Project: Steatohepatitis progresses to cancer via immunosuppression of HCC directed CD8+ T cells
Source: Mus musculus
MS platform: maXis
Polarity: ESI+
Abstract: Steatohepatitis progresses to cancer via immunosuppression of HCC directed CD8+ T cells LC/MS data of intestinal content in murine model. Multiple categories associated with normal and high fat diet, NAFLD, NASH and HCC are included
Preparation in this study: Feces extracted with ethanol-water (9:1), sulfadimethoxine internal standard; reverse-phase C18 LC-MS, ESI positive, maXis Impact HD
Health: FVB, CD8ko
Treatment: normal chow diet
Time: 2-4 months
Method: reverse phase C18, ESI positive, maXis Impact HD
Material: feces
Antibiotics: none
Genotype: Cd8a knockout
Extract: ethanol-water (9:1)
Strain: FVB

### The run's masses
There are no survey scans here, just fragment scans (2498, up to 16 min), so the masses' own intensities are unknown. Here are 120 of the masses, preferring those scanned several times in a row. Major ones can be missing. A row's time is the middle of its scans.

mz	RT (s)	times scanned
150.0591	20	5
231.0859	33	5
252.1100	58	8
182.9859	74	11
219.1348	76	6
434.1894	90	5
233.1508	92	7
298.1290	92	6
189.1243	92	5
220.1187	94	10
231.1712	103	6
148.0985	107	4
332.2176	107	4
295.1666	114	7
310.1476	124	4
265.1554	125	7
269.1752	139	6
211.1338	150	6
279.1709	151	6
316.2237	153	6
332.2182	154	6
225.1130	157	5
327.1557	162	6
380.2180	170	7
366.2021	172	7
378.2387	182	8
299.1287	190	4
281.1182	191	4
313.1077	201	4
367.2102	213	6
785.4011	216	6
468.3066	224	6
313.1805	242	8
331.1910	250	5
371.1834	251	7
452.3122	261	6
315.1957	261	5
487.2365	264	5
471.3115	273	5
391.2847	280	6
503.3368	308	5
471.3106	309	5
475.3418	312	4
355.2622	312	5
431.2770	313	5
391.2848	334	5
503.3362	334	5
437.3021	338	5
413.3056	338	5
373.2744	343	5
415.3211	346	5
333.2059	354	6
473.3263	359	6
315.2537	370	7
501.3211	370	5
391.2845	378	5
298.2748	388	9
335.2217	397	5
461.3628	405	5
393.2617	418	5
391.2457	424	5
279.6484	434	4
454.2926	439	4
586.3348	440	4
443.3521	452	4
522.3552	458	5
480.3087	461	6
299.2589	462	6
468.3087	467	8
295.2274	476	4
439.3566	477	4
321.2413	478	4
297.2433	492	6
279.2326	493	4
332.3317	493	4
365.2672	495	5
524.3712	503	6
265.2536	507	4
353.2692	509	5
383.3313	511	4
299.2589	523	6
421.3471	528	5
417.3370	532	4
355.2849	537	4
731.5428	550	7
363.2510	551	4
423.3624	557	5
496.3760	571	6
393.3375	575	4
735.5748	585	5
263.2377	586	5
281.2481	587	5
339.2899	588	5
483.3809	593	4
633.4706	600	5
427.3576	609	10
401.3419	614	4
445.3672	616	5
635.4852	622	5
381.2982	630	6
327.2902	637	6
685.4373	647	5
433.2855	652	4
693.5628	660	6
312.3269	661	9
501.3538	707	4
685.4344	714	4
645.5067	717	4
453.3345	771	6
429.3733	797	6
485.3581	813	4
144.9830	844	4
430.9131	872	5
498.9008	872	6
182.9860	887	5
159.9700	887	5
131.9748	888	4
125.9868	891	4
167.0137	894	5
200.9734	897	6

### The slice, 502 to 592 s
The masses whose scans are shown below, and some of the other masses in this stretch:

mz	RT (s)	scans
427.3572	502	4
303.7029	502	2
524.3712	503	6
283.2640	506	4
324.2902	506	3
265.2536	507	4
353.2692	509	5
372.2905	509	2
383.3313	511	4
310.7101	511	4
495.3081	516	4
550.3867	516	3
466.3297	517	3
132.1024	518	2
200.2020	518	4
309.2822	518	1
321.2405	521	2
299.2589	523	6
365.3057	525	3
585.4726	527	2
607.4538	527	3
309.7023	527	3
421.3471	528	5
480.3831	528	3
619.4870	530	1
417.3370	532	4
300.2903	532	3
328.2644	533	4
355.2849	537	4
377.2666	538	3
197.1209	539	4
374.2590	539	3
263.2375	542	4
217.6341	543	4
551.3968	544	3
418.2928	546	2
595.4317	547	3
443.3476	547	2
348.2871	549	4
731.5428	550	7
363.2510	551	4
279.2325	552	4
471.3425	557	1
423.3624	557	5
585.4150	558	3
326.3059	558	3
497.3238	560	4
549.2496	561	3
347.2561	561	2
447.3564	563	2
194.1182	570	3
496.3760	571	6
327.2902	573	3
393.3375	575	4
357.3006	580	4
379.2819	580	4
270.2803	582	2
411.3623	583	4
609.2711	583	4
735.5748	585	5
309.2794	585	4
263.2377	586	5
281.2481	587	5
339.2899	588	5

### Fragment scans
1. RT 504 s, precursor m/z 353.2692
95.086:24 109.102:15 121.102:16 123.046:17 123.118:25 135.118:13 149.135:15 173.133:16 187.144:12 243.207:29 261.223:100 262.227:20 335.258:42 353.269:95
The ion is C21H37O4+. (p = 1.00). Class: Fatty Acyls.
Peak formulas, by exact mass:
353.269: C21H37O4+ (precursor)
335.258: C21H35O3+ (H2O lost)
261.223: C18H29O+ (C3H8O3 lost)
173.133: C13H17+
135.118: C10H15+
123.118: C9H15+
121.102: C9H13+
109.102: C8H13+
95.086: C7H11+

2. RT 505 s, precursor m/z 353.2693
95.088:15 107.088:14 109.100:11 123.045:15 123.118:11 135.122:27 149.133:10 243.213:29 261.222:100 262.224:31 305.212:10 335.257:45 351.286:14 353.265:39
Likely formula C21H36O4 ([M+H]+, ion C21H37O4+). (p = 0.93). Class: Fatty Acyls.
Peak formulas, by exact mass:
335.257: C21H35O3+ (H2O lost)
305.212: C19H29O3+
261.222: C18H29O+ (C3H8O3 lost)
243.213: C18H27+
149.133: C11H17+
123.118: C9H15+
123.045: C7H7O2+

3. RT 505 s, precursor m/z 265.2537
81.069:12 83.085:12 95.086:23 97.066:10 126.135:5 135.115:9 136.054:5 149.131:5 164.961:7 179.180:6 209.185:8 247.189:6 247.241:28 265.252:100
The ion is C18H33O+. (p = 1.00).
Peak formulas, by exact mass:
265.252: C18H33O+ (precursor)
247.241: C18H31+ (H2O lost)
179.180: C13H23+ (C5H10O lost)
149.131: C11H17+
97.066: C6H9O+
95.086: C7H11+
83.085: C6H11+
81.069: C6H9+

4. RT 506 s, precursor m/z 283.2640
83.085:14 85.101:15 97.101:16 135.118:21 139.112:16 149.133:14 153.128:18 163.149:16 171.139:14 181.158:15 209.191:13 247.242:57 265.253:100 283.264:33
The ion is C18H35O2+. (p = 1.00).
Peak formulas, by exact mass:
283.264: C18H35O2+ (precursor)
265.253: C18H33O+ (H2O lost)
247.242: C18H31+ (2 H2O lost)
209.191: C14H25O+ (C4H10O lost)
181.158: C12H21O+
171.139: C10H19O2+
153.128: C10H17O+
149.133: C11H17+
139.112: C9H15O+
135.118: C10H15+
97.101: C7H13+
85.101: C6H13+
83.085: C6H11+

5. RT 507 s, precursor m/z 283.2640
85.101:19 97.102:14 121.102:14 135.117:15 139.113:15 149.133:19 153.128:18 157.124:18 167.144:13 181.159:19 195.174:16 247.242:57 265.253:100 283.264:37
The ion is C18H35O2+. (p = 1.00).
Peak formulas, by exact mass:
283.264: C18H35O2+ (precursor)
265.253: C18H33O+ (H2O lost)
247.242: C18H31+ (2 H2O lost)
195.174: C13H23O+ (C5H12O lost)
181.159: C12H21O+
167.144: C11H19O+
157.124: C9H17O2+
153.128: C10H17O+
149.133: C11H17+
139.113: C9H15O+
135.117: C10H15+
121.102: C9H13+
97.102: C7H13+
85.101: C6H13+

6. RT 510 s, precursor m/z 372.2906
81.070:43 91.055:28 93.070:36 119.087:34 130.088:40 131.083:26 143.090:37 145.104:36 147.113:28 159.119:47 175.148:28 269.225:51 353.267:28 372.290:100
The ion is C24H38NO2+. (p = 0.97).
Peak formulas, by exact mass:
372.290: C24H38NO2+ (precursor)
269.225: C20H29+
175.148: C13H19+
130.088: C6H12NO2+
119.087: C9H11+
93.070: C7H9+
91.055: C7H7+
81.070: C6H9+

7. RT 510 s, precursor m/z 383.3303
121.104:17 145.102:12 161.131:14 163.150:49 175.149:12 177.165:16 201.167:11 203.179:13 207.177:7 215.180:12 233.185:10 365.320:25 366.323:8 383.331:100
The ion is C27H43O+. (p = 1.00).
Peak formulas, by exact mass:
383.331: C27H43O+ (precursor)
365.320: C27H41+ (H2O lost)
215.180: C16H23+
203.179: C15H23+
177.165: C13H21+
175.149: C13H19+
163.150: C12H19+
145.102: C11H13+

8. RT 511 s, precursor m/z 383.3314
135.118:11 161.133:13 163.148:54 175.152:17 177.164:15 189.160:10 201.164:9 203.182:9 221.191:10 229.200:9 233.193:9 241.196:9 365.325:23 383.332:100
The ion is C27H43O+. (p = 1.00).
Peak formulas, by exact mass:
383.332: C27H43O+ (precursor)
241.196: C18H25+
221.191: C15H25O+
203.182: C15H23+
201.164: C15H21+
177.164: C13H21+
163.148: C12H19+
161.133: C12H17+
135.118: C10H15+

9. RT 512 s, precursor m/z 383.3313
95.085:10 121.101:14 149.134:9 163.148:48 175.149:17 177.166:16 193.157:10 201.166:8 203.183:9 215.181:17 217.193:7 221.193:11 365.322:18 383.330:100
The ion is C27H43O+. (p = 1.00).
Peak formulas, by exact mass:
383.330: C27H43O+ (precursor)
365.322: C27H41+ (H2O lost)
215.181: C16H23+
175.149: C13H19+
163.148: C12H19+
149.134: C11H17+
121.101: C9H13+
95.085: C7H11+

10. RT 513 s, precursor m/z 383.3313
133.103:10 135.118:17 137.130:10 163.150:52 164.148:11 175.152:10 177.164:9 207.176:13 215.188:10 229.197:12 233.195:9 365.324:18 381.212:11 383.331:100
The ion is C27H43O+. (p = 0.94).
Peak formulas, by exact mass:
383.331: C27H43O+ (precursor)
365.324: C27H41+ (H2O lost)
229.197: C17H25+
207.176: C14H23O+
177.164: C13H21+
163.150: C12H19+
135.118: C10H15+

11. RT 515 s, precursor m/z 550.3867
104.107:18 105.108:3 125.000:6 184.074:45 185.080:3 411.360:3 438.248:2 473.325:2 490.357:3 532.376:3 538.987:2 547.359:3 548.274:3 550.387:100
[M+H]+ of LPC 20:1, C28H56NO7P (rule-based lipid annotation).
Peak formulas, by exact mass:
550.387: C28H57NO7P+ (precursor)
532.376: C28H55NO6P+ (H2O lost)
125.000: C2H6O4P+
104.107: C5H14NO+

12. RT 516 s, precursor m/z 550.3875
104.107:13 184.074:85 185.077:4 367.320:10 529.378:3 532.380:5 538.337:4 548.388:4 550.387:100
Lipid: LPC 20:1 (C28H56NO7P, [M+H]+).
Peak formulas, by exact mass:
550.387: C28H57NO7P+ (precursor)
532.380: C28H55NO6P+ (H2O lost)
367.320: C23H43O3+
184.074: C5H15NO4P+
104.107: C5H14NO+

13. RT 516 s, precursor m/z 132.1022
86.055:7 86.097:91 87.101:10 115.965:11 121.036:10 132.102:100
Likely formula C6H13NO2 ([M+H]+, ion C6H14NO2+). (p = 0.95). Class: Carboxylic acids and derivatives.
Peak formulas, by exact mass:
132.102: C6H14NO2+ (precursor)
86.097: C5H12N+ (CH2O2 lost)
Structure candidates for C6H13NO2 [M+H]+, most likely first:
Leucine, CC(C)CC(N)C(=O)O 34%
Isoleucine, CCC(C)C(N)C(=O)O 4%
other 62%

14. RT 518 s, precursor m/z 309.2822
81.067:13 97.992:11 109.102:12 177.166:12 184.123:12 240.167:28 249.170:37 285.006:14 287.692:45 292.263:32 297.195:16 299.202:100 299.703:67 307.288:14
Ion formula probably C20H37O2+. This scan alone may not settle the call. Some main peaks are unassigned, so the spectrum may be mixed.

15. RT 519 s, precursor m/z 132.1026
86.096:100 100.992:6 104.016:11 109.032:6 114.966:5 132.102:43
Likely formula C6H13NO2 ([M+H]+, ion C6H14NO2+). (p = 0.92). Class: Carboxylic acids and derivatives.
Peak formulas, by exact mass:
132.102: C6H14NO2+ (precursor)
86.096: C5H12N+ (CH2O2 lost)

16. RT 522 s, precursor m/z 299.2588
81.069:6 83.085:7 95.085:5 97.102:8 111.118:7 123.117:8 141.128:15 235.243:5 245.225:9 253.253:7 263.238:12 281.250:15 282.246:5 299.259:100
The ion is C18H35O3+. (p = 1.00).
Peak formulas, by exact mass:
299.259: C18H35O3+ (precursor)
281.250: C18H33O2+ (H2O lost)
263.238: C18H31O+ (2 H2O lost)
253.253: C17H33O+ (CH2O2 lost)
245.225: C18H29+ (3 H2O lost)
235.243: C17H31+ (CH2O2 + H2O lost)
141.128: C9H17O+
123.117: C9H15+
111.118: C8H15+
97.102: C7H13+
95.085: C7H11+
83.085: C6H11+
81.069: C6H9+

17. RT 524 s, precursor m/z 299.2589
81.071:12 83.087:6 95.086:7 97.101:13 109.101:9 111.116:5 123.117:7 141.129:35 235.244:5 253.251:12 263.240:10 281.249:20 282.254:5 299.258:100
The ion is C18H35O3+. (p = 1.00).
Peak formulas, by exact mass:
299.258: C18H35O3+ (precursor)
281.249: C18H33O2+ (H2O lost)
253.251: C17H33O+ (CH2O2 lost)
235.244: C17H31+ (CH2O2 + H2O lost)
141.129: C9H17O+
123.117: C9H15+
111.116: C8H15+
109.101: C8H13+
97.101: C7H13+
95.086: C7H11+
83.087: C6H11+
81.071: C6H9+

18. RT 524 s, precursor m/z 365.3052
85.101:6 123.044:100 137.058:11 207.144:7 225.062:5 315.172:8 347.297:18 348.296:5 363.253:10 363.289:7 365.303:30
The ion is C23H41O3+. (p = 0.92).
Peak formulas, by exact mass:
365.303: C23H41O3+ (precursor)
347.297: C23H39O2+ (H2O lost)
123.044: C7H7O2+
85.101: C6H13+

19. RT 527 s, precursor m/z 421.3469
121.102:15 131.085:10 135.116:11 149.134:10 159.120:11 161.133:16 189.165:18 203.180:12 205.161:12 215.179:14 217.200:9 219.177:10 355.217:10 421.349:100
Ion formula probably C30H45O+. (p = 0.87).
Peak formulas, by exact mass:
421.349: C30H45O+ (precursor)
219.177: C15H23O+
215.179: C16H23+
205.161: C14H21O+
203.180: C15H23+
189.165: C14H21+
161.133: C12H17+
149.134: C11H17+
135.116: C10H15+
131.085: C10H11+
121.102: C9H13+

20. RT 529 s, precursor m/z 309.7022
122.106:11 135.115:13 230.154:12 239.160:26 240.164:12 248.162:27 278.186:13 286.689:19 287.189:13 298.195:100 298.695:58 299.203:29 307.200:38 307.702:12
No formula scored well. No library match.

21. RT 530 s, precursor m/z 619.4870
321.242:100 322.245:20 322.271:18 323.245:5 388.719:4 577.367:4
Ion formula probably C36H68NaO6+. This ion alone may not settle the call. (p = 0.65).
Peak formulas, by exact mass:
323.245: C16H35O6+

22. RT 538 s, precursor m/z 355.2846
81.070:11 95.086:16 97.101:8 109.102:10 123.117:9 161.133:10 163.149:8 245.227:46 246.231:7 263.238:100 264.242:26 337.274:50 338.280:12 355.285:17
Lipid MG 18:2 (C21H38O4, [M+H]+), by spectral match. (monoacylglycerol).
Peak formulas, by exact mass:
355.285: C21H39O4+ (precursor)
337.274: C21H37O3+ (H2O lost)
263.238: C18H31O+ (C3H8O3 lost)
245.227: C18H29+
163.149: C12H19+
161.133: C12H17+
123.117: C9H15+
109.102: C8H13+
97.101: C7H13+
95.086: C7H11+
81.070: C6H9+

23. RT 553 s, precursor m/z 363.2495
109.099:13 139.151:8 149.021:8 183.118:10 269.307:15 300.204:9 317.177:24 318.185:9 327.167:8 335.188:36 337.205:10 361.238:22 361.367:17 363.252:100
Ion formula probably C20H36NaO4+. This scan alone may not settle the call.

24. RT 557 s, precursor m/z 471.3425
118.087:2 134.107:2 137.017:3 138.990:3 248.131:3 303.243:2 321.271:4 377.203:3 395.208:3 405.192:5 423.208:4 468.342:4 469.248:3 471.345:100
Fragments with one fitting formula: 118.087 C5H12NO2+. No formula scored well. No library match.

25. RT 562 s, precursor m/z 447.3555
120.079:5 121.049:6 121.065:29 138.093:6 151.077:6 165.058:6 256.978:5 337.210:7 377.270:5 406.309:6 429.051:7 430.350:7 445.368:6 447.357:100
No formula scored well. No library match.

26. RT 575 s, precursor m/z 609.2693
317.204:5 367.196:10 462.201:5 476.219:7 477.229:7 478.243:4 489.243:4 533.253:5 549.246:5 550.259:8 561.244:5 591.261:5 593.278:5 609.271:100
Ion formula probably C35H37N4O6+. (p = 0.90). Class: Tetrapyrroles and derivatives. This scan alone may not settle the call.
Peak formulas, by exact mass:
609.271: C35H37N4O6+ (precursor)
591.261: C35H35N4O5+ (H2O lost)
549.246: C33H33N4O4+ (C2H4O2 lost)
367.196: C17H27N4O5+
317.204: C22H25N2+

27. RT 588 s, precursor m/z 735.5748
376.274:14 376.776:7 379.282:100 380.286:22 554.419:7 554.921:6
The ion is C42H80NaO8+. (p = 0.95) Class: Glycerolipids.

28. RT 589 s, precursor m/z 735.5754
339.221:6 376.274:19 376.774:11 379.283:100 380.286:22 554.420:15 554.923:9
The ion is C42H80NaO8+. (p = 0.95) Class: Glycerolipids.

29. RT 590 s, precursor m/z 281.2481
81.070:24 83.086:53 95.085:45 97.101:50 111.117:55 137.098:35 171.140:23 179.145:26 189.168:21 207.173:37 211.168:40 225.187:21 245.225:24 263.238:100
The ion is C18H33O2+. (p = 1.00). Class: Fatty Acyls.
Peak formulas, by exact mass:
263.238: C18H31O+ (H2O lost)
245.225: C18H29+ (2 H2O lost)
225.187: C14H25O2+ (C4H8 lost)
211.168: C13H23O2+ (C5H10 lost)
207.173: C14H23O+ (C4H10O lost)
171.140: C10H19O2+
137.098: C9H13O+
111.117: C8H15+
97.101: C7H13+
95.085: C7H11+
83.086: C6H11+
81.070: C6H9+

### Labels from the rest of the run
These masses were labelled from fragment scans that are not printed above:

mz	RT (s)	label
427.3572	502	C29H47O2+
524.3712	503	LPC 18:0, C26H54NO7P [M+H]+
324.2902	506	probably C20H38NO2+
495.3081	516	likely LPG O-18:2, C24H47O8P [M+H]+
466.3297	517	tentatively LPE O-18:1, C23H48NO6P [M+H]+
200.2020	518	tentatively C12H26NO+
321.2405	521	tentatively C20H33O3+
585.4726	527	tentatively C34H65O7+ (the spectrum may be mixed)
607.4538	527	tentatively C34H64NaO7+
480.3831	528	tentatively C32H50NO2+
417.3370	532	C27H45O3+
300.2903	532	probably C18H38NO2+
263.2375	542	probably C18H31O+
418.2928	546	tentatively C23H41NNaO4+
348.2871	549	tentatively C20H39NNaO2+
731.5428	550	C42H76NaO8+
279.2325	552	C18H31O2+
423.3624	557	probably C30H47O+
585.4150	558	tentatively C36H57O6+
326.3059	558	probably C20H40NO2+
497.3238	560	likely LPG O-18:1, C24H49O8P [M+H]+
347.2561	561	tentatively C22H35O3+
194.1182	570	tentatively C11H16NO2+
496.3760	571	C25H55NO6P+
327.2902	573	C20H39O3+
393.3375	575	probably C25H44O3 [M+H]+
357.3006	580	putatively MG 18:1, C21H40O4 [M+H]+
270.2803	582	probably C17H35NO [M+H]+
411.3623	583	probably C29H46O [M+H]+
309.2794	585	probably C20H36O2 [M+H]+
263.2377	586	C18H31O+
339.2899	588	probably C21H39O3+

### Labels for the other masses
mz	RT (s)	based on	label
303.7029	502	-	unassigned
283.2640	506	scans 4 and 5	C18H35O2+
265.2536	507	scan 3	C18H33O+
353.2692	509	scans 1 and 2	probably C21H36O4 [M+H]+
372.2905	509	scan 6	C24H38NO2+
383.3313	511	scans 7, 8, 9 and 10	C27H43O+
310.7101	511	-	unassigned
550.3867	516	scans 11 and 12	LPC 20:1, C28H56NO7P [M+H]+
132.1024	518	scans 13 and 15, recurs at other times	probably C6H13NO2 [M+H]+ (perhaps background, or a peak's tail)
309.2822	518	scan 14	tentatively C20H37O2+ (the spectrum may be mixed)
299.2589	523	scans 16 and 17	C18H35O3+
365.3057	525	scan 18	C23H41O3+
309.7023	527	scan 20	unassigned
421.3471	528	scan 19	tentatively C30H45O+
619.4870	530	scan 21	tentatively C36H68NaO6+
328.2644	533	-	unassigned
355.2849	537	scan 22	putatively MG 18:2, C21H38O4 [M+H]+
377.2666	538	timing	probably [M+Na]+ of the molecule that gives 355.2849 (putatively MG 18:2)
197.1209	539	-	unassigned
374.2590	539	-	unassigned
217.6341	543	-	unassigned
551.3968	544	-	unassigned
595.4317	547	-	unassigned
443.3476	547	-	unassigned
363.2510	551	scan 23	tentatively C20H36NaO4+
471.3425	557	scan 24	unassigned
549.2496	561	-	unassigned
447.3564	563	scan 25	unassigned
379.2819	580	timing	probably [M+Na]+ of the molecule that gives 357.3006 (putatively MG 18:1)
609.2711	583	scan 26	tentatively C35H37N4O6+
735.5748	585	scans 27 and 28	C42H80NaO8+
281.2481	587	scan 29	C18H33O2+

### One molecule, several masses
- At 537 s, 2 masses probably come from one molecule, putatively MG 18:2 (C21H38O4): 355.2849 [M+H]+ and 377.2666 [M+Na]+.
- At 580 s, 2 masses probably come from one molecule, putatively MG 18:1 (C21H40O4): 357.3006 [M+H]+ and 379.2819 [M+Na]+.